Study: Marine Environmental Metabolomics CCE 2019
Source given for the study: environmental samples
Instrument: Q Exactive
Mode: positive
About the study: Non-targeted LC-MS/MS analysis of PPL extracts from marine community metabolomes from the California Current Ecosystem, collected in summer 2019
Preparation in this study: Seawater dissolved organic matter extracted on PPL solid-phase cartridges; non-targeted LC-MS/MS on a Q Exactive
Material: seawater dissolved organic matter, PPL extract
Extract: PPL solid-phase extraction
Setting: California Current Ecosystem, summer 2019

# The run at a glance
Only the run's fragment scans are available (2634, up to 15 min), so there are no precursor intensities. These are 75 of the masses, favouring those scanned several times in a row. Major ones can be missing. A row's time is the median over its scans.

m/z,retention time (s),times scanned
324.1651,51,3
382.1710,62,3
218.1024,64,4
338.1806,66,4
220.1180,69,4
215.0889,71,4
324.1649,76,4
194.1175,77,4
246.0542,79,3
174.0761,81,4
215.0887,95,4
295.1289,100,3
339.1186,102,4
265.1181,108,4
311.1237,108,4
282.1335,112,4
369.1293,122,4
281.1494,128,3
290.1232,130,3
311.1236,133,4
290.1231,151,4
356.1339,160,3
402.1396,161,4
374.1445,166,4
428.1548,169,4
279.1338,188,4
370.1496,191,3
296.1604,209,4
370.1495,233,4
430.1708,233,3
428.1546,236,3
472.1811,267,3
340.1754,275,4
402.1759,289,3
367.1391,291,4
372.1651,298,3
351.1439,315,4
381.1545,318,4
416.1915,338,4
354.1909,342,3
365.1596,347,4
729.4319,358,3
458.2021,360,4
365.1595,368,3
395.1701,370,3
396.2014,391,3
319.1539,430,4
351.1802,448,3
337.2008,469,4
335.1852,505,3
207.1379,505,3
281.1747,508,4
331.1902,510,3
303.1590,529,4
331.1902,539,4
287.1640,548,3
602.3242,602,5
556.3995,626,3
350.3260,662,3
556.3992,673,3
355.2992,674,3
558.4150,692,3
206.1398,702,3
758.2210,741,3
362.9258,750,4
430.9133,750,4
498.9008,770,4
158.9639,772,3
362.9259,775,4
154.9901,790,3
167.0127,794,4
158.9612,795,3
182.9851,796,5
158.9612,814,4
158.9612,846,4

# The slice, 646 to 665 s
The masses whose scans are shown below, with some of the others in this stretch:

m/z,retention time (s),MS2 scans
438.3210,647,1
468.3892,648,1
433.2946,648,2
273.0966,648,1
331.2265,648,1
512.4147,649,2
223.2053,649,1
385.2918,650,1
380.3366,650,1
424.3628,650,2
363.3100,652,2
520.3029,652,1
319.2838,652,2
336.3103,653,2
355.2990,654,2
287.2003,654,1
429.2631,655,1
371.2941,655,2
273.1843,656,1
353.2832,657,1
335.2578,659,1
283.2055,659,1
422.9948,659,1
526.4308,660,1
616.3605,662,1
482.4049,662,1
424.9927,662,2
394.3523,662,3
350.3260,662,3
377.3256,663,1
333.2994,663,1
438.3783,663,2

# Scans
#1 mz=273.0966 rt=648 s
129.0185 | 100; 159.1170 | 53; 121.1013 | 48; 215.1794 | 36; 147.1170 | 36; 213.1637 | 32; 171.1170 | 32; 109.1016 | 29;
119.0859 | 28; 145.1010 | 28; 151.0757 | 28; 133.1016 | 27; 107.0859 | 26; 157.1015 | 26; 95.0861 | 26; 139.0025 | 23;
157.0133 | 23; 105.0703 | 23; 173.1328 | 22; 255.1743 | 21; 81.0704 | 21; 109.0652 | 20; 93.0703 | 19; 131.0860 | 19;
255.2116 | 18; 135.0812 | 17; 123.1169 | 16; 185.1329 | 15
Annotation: Assigned ions: 129.0185 C5H5O4+, 121.1013 C9H13+, 109.1016 C8H13+. Best ion formula, uncertain: C12H17O7+. Estimated probability 0.75.

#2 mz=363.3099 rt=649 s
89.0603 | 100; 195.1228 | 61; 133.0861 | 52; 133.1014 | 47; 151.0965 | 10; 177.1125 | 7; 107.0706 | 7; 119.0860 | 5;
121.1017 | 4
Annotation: Assigned product ions: 195.1228 C8H19O5+, 151.0965 C6H15O4+, 107.0706 C4H11O3+. Likely 3,6,9,12-Tetraoxatetracosan-1-ol, CCCCCCCCCCCCOCCOCCOCCOCCO or a close isomer (C20H42O5, [M+H]+). Estimated probability 0.78. Likely class: Organooxygen compounds.
Ranked candidates for C20H42O5 [M+H]+: 3,6,9,12-Tetraoxatetracosan-1-ol, CCCCCCCCCCCCOCCOCCOCCOCCO (0.23) | other (0.77)

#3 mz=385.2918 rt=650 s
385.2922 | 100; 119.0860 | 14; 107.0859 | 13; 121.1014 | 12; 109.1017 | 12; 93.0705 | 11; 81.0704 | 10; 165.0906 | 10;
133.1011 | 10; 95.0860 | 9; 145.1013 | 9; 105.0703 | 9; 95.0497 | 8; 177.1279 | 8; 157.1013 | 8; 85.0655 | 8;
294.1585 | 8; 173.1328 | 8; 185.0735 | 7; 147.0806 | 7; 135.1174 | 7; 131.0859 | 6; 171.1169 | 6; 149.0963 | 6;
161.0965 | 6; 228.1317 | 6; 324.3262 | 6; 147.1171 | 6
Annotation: Comes out with scan 2, and together they fit one molecule, C20H42O5, as [M+H]+ there and [M+Na]+ here. [M+Na]+ of C20H42O5; a weak lead is 3,6,9,12-Tetraoxatetracosan-1-ol, CCCCCCCCCCCCOCCOCCOCCOCCO or something close to it. Estimated probability 0.59. Likely class: Organooxygen compounds. Another ion of the same compound would help confirm this.

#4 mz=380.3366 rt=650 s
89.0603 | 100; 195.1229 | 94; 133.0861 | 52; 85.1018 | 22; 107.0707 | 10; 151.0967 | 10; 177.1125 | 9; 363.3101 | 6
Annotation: Comes out with scan 2, and the two masses fit one molecule, C20H42O5, as [M+H]+ there and [M+NH4]+ here. Peaks explained: 363.3101 C20H43O5+, 195.1229 C8H19O5+, 151.0967 C6H15O4+, 107.0707 C4H11O3+, 85.1018 C6H13+. Likely 3,6,9,12-Tetraoxatetracosan-1-ol, CCCCCCCCCCCCOCCOCCOCCOCCO or a close isomer (C20H42O5, [M+NH4]+). Estimated probability 0.81.

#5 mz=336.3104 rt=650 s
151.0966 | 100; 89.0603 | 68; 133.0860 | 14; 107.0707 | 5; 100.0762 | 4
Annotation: Assigned product ions: 151.0966 C6H15O4+, 107.0707 C4H11O3+. Likely Triethylene Glycol Monododecyl Ether, CCCCCCCCCCCCOCCOCCOCCO or a close isomer (C18H38O4, [M+NH4]+). Estimated probability 0.71.

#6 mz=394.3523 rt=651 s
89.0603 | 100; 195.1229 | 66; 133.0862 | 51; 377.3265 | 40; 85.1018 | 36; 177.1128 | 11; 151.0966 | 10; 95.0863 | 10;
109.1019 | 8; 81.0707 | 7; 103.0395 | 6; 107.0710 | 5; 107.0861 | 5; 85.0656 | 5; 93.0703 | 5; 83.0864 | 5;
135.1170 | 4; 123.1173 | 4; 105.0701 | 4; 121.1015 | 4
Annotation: Losses from the precursor: NH3 to 377.3265. Assigned product ions: 377.3265 C21H45O5+, 195.1229 C8H19O5+, 85.1018 C6H13+. Ion C21H48NO5+, likely [M+NH4]+ of C21H44O5; structure open. Estimated probability 0.89. Likely class: Organooxygen compounds.
Ranked candidates for C21H44O5 [M+NH4]+: 2-[2-[2-(2-tridecoxyethoxy)ethoxy]ethoxy]ethanol, CCCCCCCCCCCCCOCCOCCOCCOCCO (0.13) | 2-[2-[2-(2-tridecan-7-yloxyethoxy)ethoxy]ethoxy]ethanol, CCCCCCC(CCCCCC)OCCOCCOCCOCCO (0.06) | CCCCCCCCCCCC(C)OCCOCCOCCOCCO (in silico) (0.04) | other (0.77)

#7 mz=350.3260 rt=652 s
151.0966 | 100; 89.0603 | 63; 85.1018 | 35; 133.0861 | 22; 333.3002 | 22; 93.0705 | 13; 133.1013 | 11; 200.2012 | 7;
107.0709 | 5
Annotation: Losses from the precursor: NH3 to 333.3002. Assigned ions: 333.3002 C19H41O4+, 151.0966 C6H15O4+, 85.1018 C6H13+. [M+NH4]+ of C19H40O4; a weak lead is 2-[2-(2-tridecoxyethoxy)ethoxy]ethanol, CCCCCCCCCCCCCOCCOCCOCCO or something close to it. Estimated probability 0.56. Likely class: Organooxygen compounds.

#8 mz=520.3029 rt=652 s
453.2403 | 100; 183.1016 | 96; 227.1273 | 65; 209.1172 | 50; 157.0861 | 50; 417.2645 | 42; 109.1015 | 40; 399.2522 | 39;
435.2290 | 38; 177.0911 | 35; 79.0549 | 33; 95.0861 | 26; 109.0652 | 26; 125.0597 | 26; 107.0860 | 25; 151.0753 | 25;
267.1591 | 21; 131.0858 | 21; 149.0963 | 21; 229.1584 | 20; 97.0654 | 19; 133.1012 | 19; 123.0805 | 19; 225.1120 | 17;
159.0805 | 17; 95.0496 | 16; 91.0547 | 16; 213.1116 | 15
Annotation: Assigned product ions: 453.2403 C25H38ClO5+, 227.1273 C12H19O4+, 183.1016 C10H15O3+. Best ion formula, uncertain: C26H47ClNO7+. Estimated probability 0.74.

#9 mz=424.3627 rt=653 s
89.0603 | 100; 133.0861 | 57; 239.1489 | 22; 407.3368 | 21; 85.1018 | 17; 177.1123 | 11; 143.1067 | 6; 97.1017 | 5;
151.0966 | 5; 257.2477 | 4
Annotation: Losses from the precursor: NH3 to 407.3368. Fragment formulas: 407.3368 C22H47O6+, 239.1489 C10H23O6+, 85.1018 C6H13+. Likely Laureth-5, CCCCCCCCCCCCOCCOCCOCCOCCOCCO or a close isomer (C22H46O6, [M+NH4]+). Estimated probability 0.82.

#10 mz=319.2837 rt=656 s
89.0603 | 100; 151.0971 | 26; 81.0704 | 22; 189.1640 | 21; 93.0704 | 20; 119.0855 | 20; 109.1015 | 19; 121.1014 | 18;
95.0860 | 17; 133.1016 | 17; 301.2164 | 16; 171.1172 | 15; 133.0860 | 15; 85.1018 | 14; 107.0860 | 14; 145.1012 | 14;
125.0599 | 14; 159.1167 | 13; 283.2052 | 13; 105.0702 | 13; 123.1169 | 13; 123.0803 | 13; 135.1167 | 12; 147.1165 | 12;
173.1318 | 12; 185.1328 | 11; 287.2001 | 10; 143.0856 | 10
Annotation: Elutes with scan 5, and the two masses fit one molecule, C18H38O4, as [M+NH4]+ there and [M+H]+ here. Likely Triethylene Glycol Monododecyl Ether, CCCCCCCCCCCCOCCOCCOCCO or a close isomer (C18H38O4, [M+H]+). Estimated probability 0.74. Likely class: Organooxygen compounds. A better scan would help confirm this.

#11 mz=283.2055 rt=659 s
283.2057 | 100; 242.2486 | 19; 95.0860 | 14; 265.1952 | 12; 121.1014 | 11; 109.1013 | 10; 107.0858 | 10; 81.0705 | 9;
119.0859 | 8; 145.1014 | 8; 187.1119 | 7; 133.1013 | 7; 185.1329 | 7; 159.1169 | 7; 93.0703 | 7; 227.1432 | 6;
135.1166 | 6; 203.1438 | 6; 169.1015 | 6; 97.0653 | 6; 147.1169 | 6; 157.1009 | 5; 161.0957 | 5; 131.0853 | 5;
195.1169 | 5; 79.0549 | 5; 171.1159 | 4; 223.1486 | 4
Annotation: Losses from the precursor: H2O to 265.1952, C4H8 to 227.1432. Assigned ions: 265.1952 C20H25+, 121.1014 C9H13+, 95.0860 C7H11+. The ion is C20H27O+. Estimated probability 1.00.

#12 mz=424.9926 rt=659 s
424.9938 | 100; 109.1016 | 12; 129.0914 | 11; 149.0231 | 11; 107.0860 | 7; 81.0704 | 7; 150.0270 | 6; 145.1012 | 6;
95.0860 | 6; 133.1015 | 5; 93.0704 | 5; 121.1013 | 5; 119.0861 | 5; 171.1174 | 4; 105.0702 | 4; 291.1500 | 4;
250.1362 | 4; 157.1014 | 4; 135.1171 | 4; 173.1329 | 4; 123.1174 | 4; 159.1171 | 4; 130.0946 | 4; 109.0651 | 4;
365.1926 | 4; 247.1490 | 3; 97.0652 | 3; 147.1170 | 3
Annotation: Fragments with one fitting formula: 129.0914 C7H13O2+, 109.1016 C8H13+, 107.0860 C8H11+, 95.0860 C7H11+, 81.0704 C6H9+. No formula scored well. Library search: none.

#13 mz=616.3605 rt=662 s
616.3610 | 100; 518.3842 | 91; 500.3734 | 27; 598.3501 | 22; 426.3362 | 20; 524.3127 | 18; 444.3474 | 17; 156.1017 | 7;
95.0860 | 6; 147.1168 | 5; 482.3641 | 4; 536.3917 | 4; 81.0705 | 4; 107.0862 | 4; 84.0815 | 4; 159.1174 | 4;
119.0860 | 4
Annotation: Losses from the precursor: H2O to 598.3501, H3PO4 to 518.3842. Ranked ion formulas (unconfirmed): C31H55NO9P+, score 0.86. Top candidate: [M+H]+ of C31H54NO9P. If C31H55NO9P+: assigned product ions: 598.3501 C31H53NO8P+, 524.3127 C28H47NO6P+, 518.3842 C31H52NO5+, 444.3474 C28H46NO3+, 156.1017 C8H14NO2+, 95.0860 C7H11+. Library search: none. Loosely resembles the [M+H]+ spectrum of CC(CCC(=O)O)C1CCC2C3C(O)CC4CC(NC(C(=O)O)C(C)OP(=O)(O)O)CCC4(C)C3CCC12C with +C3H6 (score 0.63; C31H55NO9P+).

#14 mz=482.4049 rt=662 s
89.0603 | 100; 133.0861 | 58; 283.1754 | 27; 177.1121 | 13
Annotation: Ion C25H56NO7+, likely [M+NH4]+ of C25H52O7; structure open. Estimated probability 0.88.
Ranked candidates for C25H52O7 [M+NH4]+: CCCCCCCCCCCCCOCCOCCOCCOCCOCCOCCO (0.27) | CCCCCCCCCCCC(C)OCCOCCOCCOCCOCCOCCO (in silico) (0.08) | other (0.65)

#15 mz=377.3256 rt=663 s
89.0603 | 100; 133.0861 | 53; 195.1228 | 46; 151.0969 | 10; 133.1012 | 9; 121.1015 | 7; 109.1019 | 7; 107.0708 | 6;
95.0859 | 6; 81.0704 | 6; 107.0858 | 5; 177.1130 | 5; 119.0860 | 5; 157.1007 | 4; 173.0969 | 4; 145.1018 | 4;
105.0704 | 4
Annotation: Appears at about the same time as scan 6, and together they fit one molecule, C21H44O5, as [M+NH4]+ there and [M+H]+ here. Assigned ions: 195.1228 C8H19O5+, 151.0969 C6H15O4+, 121.1015 C9H13+, 109.1019 C8H13+, 107.0708 C4H11O3+, 95.0859 C7H11+. [M+H]+ of C21H44O5; a weak lead is 2-[2-[2-(2-tridecoxyethoxy)ethoxy]ethoxy]ethanol, CCCCCCCCCCCCCOCCOCCOCCOCCO or something close to it. Estimated probability 0.59.

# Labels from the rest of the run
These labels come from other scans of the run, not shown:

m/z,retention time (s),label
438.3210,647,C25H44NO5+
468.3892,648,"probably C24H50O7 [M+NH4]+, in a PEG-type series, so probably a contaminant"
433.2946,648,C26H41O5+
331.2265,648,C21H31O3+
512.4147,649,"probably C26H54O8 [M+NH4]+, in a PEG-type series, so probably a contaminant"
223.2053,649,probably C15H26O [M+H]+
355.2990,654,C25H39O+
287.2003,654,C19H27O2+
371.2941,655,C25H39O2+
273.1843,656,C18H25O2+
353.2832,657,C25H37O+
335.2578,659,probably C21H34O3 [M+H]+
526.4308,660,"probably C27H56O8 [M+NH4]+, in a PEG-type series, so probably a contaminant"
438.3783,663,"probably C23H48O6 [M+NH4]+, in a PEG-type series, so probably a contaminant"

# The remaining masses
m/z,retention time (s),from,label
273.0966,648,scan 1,tentatively C12H17O7+
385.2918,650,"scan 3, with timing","probably [M+Na]+ of the molecule that gives 363.3100 (likely 3,6,9,12-Tetraoxatetracosan-1-ol or an isomer), usually a lab contaminant"
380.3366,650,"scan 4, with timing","probably [M+NH4]+ of the molecule that gives 363.3100 (likely 3,6,9,12-Tetraoxatetracosan-1-ol or an isomer), usually a lab contaminant"
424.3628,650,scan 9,"likely Laureth-5 or an isomer, C22H46O6 [M+NH4]+, usually a lab contaminant"
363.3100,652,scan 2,"likely 3,6,9,12-Tetraoxatetracosan-1-ol or an isomer, C20H42O5 [M+H]+, usually a lab contaminant"
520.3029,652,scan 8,tentatively C26H47ClNO7+
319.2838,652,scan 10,"likely Triethylene Glycol Monododecyl Ether or an isomer, C18H38O4 [M+H]+, usually a lab contaminant"
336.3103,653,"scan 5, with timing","probably [M+NH4]+ of the molecule that gives 319.2838 (likely Triethylene Glycol Monododecyl Ether or an isomer), usually a lab contaminant"
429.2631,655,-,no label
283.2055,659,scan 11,C20H27O+
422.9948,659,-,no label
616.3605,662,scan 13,no label
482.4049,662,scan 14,"probably C25H52O7 [M+NH4]+, in a PEG-type series, so probably a contaminant"
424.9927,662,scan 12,no label
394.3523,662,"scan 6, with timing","probably [M+NH4]+ of the molecule that gives 377.3256 (C21H44O5), usually a lab contaminant"
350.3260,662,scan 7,"tentatively 2-[2-(2-tridecoxyethoxy)ethoxy]ethanol or an isomer, C19H40O4 [M+NH4]+, usually a lab contaminant"
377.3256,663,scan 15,"tentatively 2-[2-[2-(2-tridecoxyethoxy)ethoxy]ethoxy]ethanol or an isomer, C21H44O5 [M+H]+, usually a lab contaminant"
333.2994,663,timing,"probably [M+H]+ of the molecule that gives 350.3260 (tentatively 2-[2-(2-tridecoxyethoxy)ethoxy]ethanol or an isomer), usually a lab contaminant"

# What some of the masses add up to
- At 652 s, 3 masses probably come from one molecule, likely 3,6,9,12-Tetraoxatetracosan-1-ol or an isomer (C20H42O5), usually a lab contaminant: 363.3100 [M+H]+, 385.2918 [M+Na]+ and 380.3366 [M+NH4]+.
- At 652 s, 2 masses probably come from one molecule, likely Triethylene Glycol Monododecyl Ether or an isomer (C18H38O4), usually a lab contaminant: 319.2838 [M+H]+ and 336.3103 [M+NH4]+.
- At 662 s, 2 masses probably come from one molecule, tentatively 2-[2-(2-tridecoxyethoxy)ethoxy]ethanol or an isomer (C19H40O4), usually a lab contaminant: 350.3260 [M+NH4]+ and 333.2994 [M+H]+.
- At 663 s, 2 masses probably come from one molecule, tentatively 2-[2-[2-(2-tridecoxyethoxy)ethoxy]ethoxy]ethanol or an isomer (C21H44O5), usually a lab contaminant: 377.3256 [M+H]+ and 394.3523 [M+NH4]+.